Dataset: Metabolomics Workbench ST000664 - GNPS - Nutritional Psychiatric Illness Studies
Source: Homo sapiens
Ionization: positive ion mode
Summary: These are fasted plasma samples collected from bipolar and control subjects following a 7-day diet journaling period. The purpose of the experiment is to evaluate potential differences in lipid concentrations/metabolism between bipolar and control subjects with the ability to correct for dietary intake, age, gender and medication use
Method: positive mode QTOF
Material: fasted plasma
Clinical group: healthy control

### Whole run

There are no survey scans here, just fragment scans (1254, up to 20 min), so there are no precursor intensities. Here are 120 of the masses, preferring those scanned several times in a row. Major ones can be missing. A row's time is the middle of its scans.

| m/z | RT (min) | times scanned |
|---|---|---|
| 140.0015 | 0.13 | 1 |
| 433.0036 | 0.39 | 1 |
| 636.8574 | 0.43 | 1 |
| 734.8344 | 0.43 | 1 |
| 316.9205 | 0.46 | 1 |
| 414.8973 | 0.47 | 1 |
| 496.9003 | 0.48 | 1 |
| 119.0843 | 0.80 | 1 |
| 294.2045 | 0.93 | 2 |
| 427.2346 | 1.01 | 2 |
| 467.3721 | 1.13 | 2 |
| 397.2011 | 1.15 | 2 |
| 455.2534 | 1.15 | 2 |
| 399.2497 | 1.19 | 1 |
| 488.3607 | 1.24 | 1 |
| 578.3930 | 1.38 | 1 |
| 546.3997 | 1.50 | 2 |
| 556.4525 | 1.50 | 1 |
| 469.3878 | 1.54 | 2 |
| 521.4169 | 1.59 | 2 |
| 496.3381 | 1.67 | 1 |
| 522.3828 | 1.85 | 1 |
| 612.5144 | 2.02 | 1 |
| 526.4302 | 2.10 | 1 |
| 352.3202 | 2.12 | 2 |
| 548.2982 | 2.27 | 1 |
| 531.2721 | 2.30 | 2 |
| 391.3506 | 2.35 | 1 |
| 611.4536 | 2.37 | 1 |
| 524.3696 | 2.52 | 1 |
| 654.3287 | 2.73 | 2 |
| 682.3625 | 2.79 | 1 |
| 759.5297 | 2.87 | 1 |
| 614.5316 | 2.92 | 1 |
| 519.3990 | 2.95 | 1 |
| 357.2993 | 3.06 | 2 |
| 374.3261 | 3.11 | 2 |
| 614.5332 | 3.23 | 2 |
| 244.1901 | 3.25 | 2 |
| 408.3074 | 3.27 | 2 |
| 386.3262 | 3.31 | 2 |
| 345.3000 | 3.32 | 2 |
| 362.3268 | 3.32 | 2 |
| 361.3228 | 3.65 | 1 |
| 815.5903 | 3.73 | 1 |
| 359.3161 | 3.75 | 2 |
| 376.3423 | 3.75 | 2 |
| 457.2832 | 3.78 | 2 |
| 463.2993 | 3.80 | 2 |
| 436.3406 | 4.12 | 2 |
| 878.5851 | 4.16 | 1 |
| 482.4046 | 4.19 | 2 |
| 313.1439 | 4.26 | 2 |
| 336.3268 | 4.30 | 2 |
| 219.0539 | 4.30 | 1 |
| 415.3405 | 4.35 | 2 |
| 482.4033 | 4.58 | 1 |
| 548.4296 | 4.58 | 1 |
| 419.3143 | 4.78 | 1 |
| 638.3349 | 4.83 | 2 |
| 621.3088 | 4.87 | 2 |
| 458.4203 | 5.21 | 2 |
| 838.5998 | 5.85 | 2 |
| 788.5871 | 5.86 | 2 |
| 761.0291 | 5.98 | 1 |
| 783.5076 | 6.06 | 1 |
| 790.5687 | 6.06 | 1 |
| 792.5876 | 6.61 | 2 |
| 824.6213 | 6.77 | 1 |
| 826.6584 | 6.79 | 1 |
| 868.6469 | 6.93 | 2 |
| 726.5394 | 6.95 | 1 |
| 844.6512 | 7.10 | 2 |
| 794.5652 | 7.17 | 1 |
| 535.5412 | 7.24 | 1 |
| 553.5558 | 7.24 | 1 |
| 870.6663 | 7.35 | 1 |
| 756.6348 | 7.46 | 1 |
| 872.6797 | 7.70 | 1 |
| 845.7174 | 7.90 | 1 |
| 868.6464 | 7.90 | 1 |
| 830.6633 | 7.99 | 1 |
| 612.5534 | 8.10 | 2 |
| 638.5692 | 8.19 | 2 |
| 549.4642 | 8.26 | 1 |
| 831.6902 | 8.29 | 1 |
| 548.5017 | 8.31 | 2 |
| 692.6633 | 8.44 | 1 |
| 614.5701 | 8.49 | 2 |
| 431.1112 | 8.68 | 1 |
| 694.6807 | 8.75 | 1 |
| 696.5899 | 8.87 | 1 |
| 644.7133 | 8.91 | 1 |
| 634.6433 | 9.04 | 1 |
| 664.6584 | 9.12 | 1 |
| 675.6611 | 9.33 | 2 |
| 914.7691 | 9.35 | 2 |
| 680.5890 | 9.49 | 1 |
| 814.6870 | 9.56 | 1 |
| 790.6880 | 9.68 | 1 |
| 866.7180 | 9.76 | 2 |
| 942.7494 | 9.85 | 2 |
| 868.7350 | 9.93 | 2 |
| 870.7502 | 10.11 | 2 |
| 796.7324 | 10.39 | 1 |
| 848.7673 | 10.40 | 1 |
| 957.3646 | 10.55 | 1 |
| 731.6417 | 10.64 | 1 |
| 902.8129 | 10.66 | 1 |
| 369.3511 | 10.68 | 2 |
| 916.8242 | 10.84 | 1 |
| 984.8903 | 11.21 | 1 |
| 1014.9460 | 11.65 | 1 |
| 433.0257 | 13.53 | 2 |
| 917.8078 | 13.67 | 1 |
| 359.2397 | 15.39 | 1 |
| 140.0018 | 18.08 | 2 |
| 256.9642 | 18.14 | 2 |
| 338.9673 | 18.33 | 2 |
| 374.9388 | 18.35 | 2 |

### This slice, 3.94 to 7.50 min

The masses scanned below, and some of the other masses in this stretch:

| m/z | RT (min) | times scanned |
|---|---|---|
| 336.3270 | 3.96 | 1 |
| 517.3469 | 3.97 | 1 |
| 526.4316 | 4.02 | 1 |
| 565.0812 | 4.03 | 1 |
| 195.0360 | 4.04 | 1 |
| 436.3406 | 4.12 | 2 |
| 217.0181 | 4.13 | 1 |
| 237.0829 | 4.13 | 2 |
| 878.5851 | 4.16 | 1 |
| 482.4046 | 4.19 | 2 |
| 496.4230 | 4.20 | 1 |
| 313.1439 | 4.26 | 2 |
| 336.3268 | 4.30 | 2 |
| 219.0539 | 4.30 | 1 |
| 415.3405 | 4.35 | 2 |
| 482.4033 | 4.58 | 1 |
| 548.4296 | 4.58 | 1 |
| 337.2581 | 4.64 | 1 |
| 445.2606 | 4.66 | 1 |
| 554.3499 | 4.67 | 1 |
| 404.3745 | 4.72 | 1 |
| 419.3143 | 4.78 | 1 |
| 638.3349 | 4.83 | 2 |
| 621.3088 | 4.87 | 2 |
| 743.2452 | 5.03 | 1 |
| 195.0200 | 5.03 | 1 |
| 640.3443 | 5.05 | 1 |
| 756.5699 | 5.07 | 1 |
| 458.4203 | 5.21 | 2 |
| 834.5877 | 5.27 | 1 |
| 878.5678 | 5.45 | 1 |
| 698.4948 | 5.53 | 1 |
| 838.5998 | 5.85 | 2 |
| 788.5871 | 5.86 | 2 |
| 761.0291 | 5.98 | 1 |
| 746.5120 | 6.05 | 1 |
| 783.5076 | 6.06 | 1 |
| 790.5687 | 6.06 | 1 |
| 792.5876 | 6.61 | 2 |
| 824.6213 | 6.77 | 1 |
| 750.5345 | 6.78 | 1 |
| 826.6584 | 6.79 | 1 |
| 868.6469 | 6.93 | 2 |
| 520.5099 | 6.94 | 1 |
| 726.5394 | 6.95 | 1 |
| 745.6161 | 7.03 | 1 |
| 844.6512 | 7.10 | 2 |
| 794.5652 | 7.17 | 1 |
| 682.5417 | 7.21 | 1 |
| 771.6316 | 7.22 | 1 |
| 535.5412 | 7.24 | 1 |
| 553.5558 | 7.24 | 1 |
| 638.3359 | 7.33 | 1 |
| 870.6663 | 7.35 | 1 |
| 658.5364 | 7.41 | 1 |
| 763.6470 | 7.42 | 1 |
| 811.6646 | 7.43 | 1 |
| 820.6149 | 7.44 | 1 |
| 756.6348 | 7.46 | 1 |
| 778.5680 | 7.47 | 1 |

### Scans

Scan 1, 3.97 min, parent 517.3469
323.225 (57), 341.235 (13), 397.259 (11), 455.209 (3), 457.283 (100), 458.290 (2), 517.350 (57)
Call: Ion formula C29H50NaO6+; adduct and structure open. Another ion of the same compound would help confirm this. Some main peaks are unassigned, so the spectrum may be mixed.

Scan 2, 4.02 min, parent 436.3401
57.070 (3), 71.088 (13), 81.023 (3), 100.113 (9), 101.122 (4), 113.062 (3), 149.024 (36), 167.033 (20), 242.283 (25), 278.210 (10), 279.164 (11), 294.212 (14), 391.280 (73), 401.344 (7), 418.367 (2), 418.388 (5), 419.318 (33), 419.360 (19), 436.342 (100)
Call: Tentative composition C26H46NO4+. (p = 0.71). Likely class: Benzene and substituted derivatives.
Annotated peaks:
- m/z 149.024 C8H5O3+
- m/z 167.033 C8H7O4+
- m/z 242.283 C16H36N+ (C10H10O4 lost)
- m/z 278.210 C17H28NO2+ (C9H18O2 lost)
- m/z 419.318 C26H43O4+ (NH3 lost)
- m/z 436.342 C26H46NO4+ precursor

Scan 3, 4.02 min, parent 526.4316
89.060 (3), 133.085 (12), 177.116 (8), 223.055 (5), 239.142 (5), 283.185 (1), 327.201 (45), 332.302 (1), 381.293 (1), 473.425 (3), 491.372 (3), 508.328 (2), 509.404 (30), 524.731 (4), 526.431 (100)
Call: Ion C27H60NO8+, likely [M+NH4]+ of C27H56O8; structure open. (p = 0.88). Likely class: Organooxygen compounds.
Annotated peaks:
- m/z 327.201 C14H31O8+ (C13H29N lost)
- m/z 509.404 C27H57O8+ (NH3 lost)
- m/z 526.431 C27H60NO8+ precursor

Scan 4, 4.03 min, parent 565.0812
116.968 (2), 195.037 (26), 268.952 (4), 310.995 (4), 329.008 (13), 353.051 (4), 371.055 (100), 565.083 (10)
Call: Ranked ion formulas (unconfirmed): C27H22N2O8PS+, score 0.11.

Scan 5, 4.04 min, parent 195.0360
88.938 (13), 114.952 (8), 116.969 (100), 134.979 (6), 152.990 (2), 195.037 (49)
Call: Reads as inorganic or metal-containing ion. (p = 0.80)

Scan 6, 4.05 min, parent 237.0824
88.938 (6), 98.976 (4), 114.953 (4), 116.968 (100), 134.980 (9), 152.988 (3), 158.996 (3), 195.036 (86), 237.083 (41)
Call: Reads as inorganic or metal-containing ion. (p = 0.93)

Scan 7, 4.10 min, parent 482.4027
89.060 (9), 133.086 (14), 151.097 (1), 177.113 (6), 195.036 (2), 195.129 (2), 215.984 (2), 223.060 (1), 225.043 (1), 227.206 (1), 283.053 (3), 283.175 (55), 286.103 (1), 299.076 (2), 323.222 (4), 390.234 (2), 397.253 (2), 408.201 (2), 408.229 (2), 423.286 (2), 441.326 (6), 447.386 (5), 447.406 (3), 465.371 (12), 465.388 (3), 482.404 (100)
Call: Ion C25H56NO7+, likely [M+NH4]+ of C25H52O7; structure open. This scan alone may not settle the call. (p = 0.89).
Annotated peaks:
- m/z 283.175 C12H27O7+ (C13H29N lost)
- m/z 482.404 C25H56NO7+ precursor
Ranked candidates for C25H52O7 [M+NH4]+:
- 0.21 CCCCCCCCCCCCCOCCOCCOCCOCCOCCOCCO
- 0.07 CCCCCCCCCCCC(C)OCCOCCOCCOCCOCCOCCO (in silico)
- 0.72 not listed

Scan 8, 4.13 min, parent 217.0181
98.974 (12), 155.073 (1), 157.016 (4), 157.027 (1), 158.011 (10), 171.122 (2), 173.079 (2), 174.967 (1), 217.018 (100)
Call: Likely iron adduct ion: FeC10H11NO+. (p = 0.55)

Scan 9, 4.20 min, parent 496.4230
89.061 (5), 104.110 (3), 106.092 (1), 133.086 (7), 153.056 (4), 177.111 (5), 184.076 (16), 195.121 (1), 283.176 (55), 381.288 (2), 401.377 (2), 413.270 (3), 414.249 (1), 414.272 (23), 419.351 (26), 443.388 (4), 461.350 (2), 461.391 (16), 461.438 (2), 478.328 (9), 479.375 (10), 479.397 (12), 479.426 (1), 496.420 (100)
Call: Neutral losses: NH3 to 479.397, H2O + NH3 to 461.391. Fragments with one fitting formula: 153.056 C8H9O3+, 89.061 C4H9O2+.

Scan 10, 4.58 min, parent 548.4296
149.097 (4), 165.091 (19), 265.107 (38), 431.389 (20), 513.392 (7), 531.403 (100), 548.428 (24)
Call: [M+NH4]+ of C33H54O5: vitamin e succinate, Cc1c(C)c2c(c(C)c1OC(=O)CCC(=O)O)CCC(C)(CCCC(C)CCCC(C)CCCC(C)C)O2, or an isomer much like it. (p = 0.91). Likely class: Prenol lipids.
Annotated peaks:
- m/z 165.091 C10H13O2+
- m/z 265.107 C14H17O5+
- m/z 431.389 C29H51O2+ (C4H7NO3 lost)
- m/z 513.392 C33H53O4+ (H2O + NH3 lost)
- m/z 531.403 C33H55O5+ (NH3 lost)
- m/z 548.428 C33H58NO5+ precursor

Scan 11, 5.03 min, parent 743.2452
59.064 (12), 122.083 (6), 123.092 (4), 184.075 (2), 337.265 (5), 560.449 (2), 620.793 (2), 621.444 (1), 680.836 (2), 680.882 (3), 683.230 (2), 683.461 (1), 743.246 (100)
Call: Neutral losses: C2H4O2 to 683.230. Fragments with one fitting formula: 123.092 C7H11N2+.

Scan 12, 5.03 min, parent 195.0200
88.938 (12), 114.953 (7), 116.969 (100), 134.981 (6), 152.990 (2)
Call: Reads as inorganic or metal-containing ion. (p = 0.80)

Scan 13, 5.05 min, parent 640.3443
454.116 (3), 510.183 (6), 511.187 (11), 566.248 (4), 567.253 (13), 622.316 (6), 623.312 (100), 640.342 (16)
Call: Ranked ion formulas (unconfirmed): C36H50NO9+, score 0.10.

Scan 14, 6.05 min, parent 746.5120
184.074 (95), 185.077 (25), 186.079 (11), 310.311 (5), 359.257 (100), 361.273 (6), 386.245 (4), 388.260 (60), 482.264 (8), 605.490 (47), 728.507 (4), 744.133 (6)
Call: Ion formula C43H73NO7P+; adduct and structure open. (p = 1.00). Likely class: Glycerophospholipids.
Annotated peaks:
- m/z 184.074 C5H15NO4P+
- m/z 310.311 C20H40NO+
- m/z 359.257 C23H35O3+
- m/z 361.273 C23H37O3+
- m/z 388.260 C20H39NO4P+
- m/z 482.264 C25H41NO6P+
- m/z 728.507 C43H71NO6P+ (H2O lost)

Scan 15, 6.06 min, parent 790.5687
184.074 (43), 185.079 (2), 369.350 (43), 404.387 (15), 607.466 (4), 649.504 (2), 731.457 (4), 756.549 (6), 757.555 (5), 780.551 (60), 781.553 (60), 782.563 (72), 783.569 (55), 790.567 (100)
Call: ether phosphatidylcholine; PC O-38:7; C46H80NO7P; [M+H]+.
Annotated peaks:
- m/z 184.074 C5H15NO4P+
- m/z 369.350 C27H45+
- m/z 404.387 C27H50NO+
- m/z 790.567 C46H81NO7P+ precursor

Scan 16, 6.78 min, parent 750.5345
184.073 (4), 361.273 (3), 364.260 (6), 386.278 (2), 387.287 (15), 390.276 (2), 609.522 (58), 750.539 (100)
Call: Ion formula C43H77NO7P+; adduct and structure open.

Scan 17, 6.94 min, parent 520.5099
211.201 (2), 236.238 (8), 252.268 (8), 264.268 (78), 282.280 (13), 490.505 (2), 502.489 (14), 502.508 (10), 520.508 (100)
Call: Tentatively the lipid Cer 34:1;O2 (C34H67NO3, [M+H-H2O]+). (p = 0.68).
Annotated peaks:
- m/z 236.238 C16H30N+
- m/z 252.268 C17H34N+
- m/z 264.268 C18H34N+
- m/z 282.280 C18H36NO+
- m/z 520.508 C34H66NO2+ precursor

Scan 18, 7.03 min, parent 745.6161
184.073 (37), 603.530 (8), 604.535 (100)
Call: Ion C42H86N2O6P+, likely [M+H]+ of C42H85N2O6P; structure open. (p = 0.95).
Annotated peaks:
- m/z 184.073 C5H15NO4P+

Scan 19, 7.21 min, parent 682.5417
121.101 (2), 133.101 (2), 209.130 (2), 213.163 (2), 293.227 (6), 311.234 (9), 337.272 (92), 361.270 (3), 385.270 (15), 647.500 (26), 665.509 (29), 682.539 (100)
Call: Tentative composition C43H72NO5+.
Annotated peaks:
- m/z 293.227 C22H29+
- m/z 337.272 C21H37O3+
- m/z 647.500 C43H67O4+ (H2O + NH3 lost)
- m/z 682.539 C43H72NO5+ precursor

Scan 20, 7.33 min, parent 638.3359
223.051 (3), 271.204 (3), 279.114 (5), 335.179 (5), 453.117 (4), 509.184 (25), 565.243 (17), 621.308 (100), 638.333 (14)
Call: Tentative composition C33H54NO7P2+. (p = 0.59).
Annotated peaks:
- m/z 509.184 C25H35O7P2+ (C8H19N lost)
- m/z 621.308 C33H51O7P2+ (NH3 lost)
- m/z 638.333 C33H54NO7P2+ precursor
Ranked candidates for C33H50O7P2 [M+NH4]+:
- 0.39 CC(C)(C)c1ccc(OP2OCC3(CO2)COP(=O)(Oc2ccc(C(C)(C)C)cc2C(C)(C)C)OC3)c(C(C)(C)C)c1
- 0.61 not listed

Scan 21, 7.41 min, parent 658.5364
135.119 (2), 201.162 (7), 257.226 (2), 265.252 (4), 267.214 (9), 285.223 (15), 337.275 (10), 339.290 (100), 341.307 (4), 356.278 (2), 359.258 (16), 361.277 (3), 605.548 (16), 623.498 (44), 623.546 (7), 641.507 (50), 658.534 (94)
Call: The ion is best explained as C41H72NO5+.
Annotated peaks:
- m/z 285.223 C20H29O+
- m/z 337.275 C21H37O3+
- m/z 339.290 C21H39O3+
- m/z 359.258 C23H35O3+
- m/z 658.534 C41H72NO5+ precursor

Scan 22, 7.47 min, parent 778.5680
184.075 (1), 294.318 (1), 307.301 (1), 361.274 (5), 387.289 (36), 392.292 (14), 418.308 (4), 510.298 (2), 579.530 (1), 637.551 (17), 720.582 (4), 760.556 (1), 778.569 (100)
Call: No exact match. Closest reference: PE O-38:6 ([M+H]+ 750.5432), shifted by +28.0313 (+C2H4). So [M+H]+ of C45H80NO7P. The scaffold is a hypothesis.
Annotated peaks:
- m/z 307.301 C21H39O+
- m/z 361.274 C23H37O3+
- m/z 387.289 C25H39O3+
- m/z 392.292 C20H43NO4P+
- m/z 510.298 C27H45NO6P+
- m/z 778.569 C45H81NO7P+ precursor

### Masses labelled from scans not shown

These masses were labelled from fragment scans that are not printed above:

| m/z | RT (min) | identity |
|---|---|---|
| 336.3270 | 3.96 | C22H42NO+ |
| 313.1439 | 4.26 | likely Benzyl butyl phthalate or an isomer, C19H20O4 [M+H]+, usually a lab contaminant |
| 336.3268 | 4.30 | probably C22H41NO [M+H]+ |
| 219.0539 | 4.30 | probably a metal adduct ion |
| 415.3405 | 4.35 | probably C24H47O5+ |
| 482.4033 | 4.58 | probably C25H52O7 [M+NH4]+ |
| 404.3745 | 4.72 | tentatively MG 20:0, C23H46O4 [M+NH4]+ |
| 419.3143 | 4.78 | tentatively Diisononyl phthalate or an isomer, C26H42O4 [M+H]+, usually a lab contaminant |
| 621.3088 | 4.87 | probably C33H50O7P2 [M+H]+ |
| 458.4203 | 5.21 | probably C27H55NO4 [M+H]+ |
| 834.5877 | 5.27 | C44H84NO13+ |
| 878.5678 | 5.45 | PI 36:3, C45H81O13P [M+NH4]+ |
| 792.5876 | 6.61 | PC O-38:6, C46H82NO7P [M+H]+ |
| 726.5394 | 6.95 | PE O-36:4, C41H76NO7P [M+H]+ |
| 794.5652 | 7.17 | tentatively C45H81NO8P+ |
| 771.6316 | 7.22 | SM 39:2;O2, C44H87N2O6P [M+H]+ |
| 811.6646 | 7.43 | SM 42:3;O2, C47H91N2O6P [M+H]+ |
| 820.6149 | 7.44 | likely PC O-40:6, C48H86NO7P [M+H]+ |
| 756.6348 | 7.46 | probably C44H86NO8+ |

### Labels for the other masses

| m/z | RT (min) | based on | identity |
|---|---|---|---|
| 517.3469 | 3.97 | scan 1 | probably C29H50NaO6+ (the spectrum may be mixed) |
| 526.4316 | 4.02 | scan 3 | probably C27H56O8 [M+NH4]+ |
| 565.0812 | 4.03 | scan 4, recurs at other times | unknown (perhaps background, or a peak's tail) |
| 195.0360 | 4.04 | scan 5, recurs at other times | probably an inorganic or metal-containing ion (perhaps background, or a peak's tail) |
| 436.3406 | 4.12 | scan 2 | tentatively C26H46NO4+ |
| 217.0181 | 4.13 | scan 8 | probably an iron adduct ion |
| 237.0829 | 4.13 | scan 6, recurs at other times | probably an inorganic or metal-containing ion (perhaps background, or a peak's tail) |
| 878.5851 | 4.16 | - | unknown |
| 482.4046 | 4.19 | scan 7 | probably C25H52O7 [M+NH4]+ |
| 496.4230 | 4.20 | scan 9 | unknown |
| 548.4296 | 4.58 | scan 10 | vitamin e succinate or an isomer, C33H54O5 [M+NH4]+ |
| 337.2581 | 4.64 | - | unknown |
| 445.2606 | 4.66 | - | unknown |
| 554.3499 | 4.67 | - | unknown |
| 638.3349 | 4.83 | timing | probably [M+NH4]+ of the molecule that gives 621.3088 (C33H50O7P2) |
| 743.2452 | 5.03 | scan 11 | unknown |
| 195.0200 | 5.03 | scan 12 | probably an inorganic or metal-containing ion |
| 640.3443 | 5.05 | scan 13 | unknown |
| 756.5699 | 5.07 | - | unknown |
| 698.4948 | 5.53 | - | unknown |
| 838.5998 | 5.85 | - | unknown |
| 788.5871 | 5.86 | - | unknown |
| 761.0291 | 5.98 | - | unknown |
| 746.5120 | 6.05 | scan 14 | C43H73NO7P+ |
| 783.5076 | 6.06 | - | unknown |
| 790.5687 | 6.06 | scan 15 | PC O-38:7, C46H80NO7P [M+H]+ |
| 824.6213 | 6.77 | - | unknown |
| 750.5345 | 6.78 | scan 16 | probably C43H77NO7P+ |
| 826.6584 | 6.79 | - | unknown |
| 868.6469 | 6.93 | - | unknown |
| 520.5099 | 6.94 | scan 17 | tentatively Cer 34:1;O2, C34H67NO3 [M+H-H2O]+ |
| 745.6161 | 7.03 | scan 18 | probably C42H85N2O6P [M+H]+ |
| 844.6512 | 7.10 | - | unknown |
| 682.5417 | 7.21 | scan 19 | tentatively C43H72NO5+ |
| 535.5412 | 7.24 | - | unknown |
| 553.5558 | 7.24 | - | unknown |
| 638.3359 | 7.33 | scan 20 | tentatively C33H54NO7P2+ |
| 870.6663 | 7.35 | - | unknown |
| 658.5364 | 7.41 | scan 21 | C41H72NO5+ |
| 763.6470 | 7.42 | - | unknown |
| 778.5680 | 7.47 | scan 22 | probably C45H80NO7P [M+H]+ |

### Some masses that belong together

- At 4.87 min, 2 masses probably come from one molecule, C33H50O7P2: 621.3088 [M+H]+ and 638.3349 [M+NH4]+.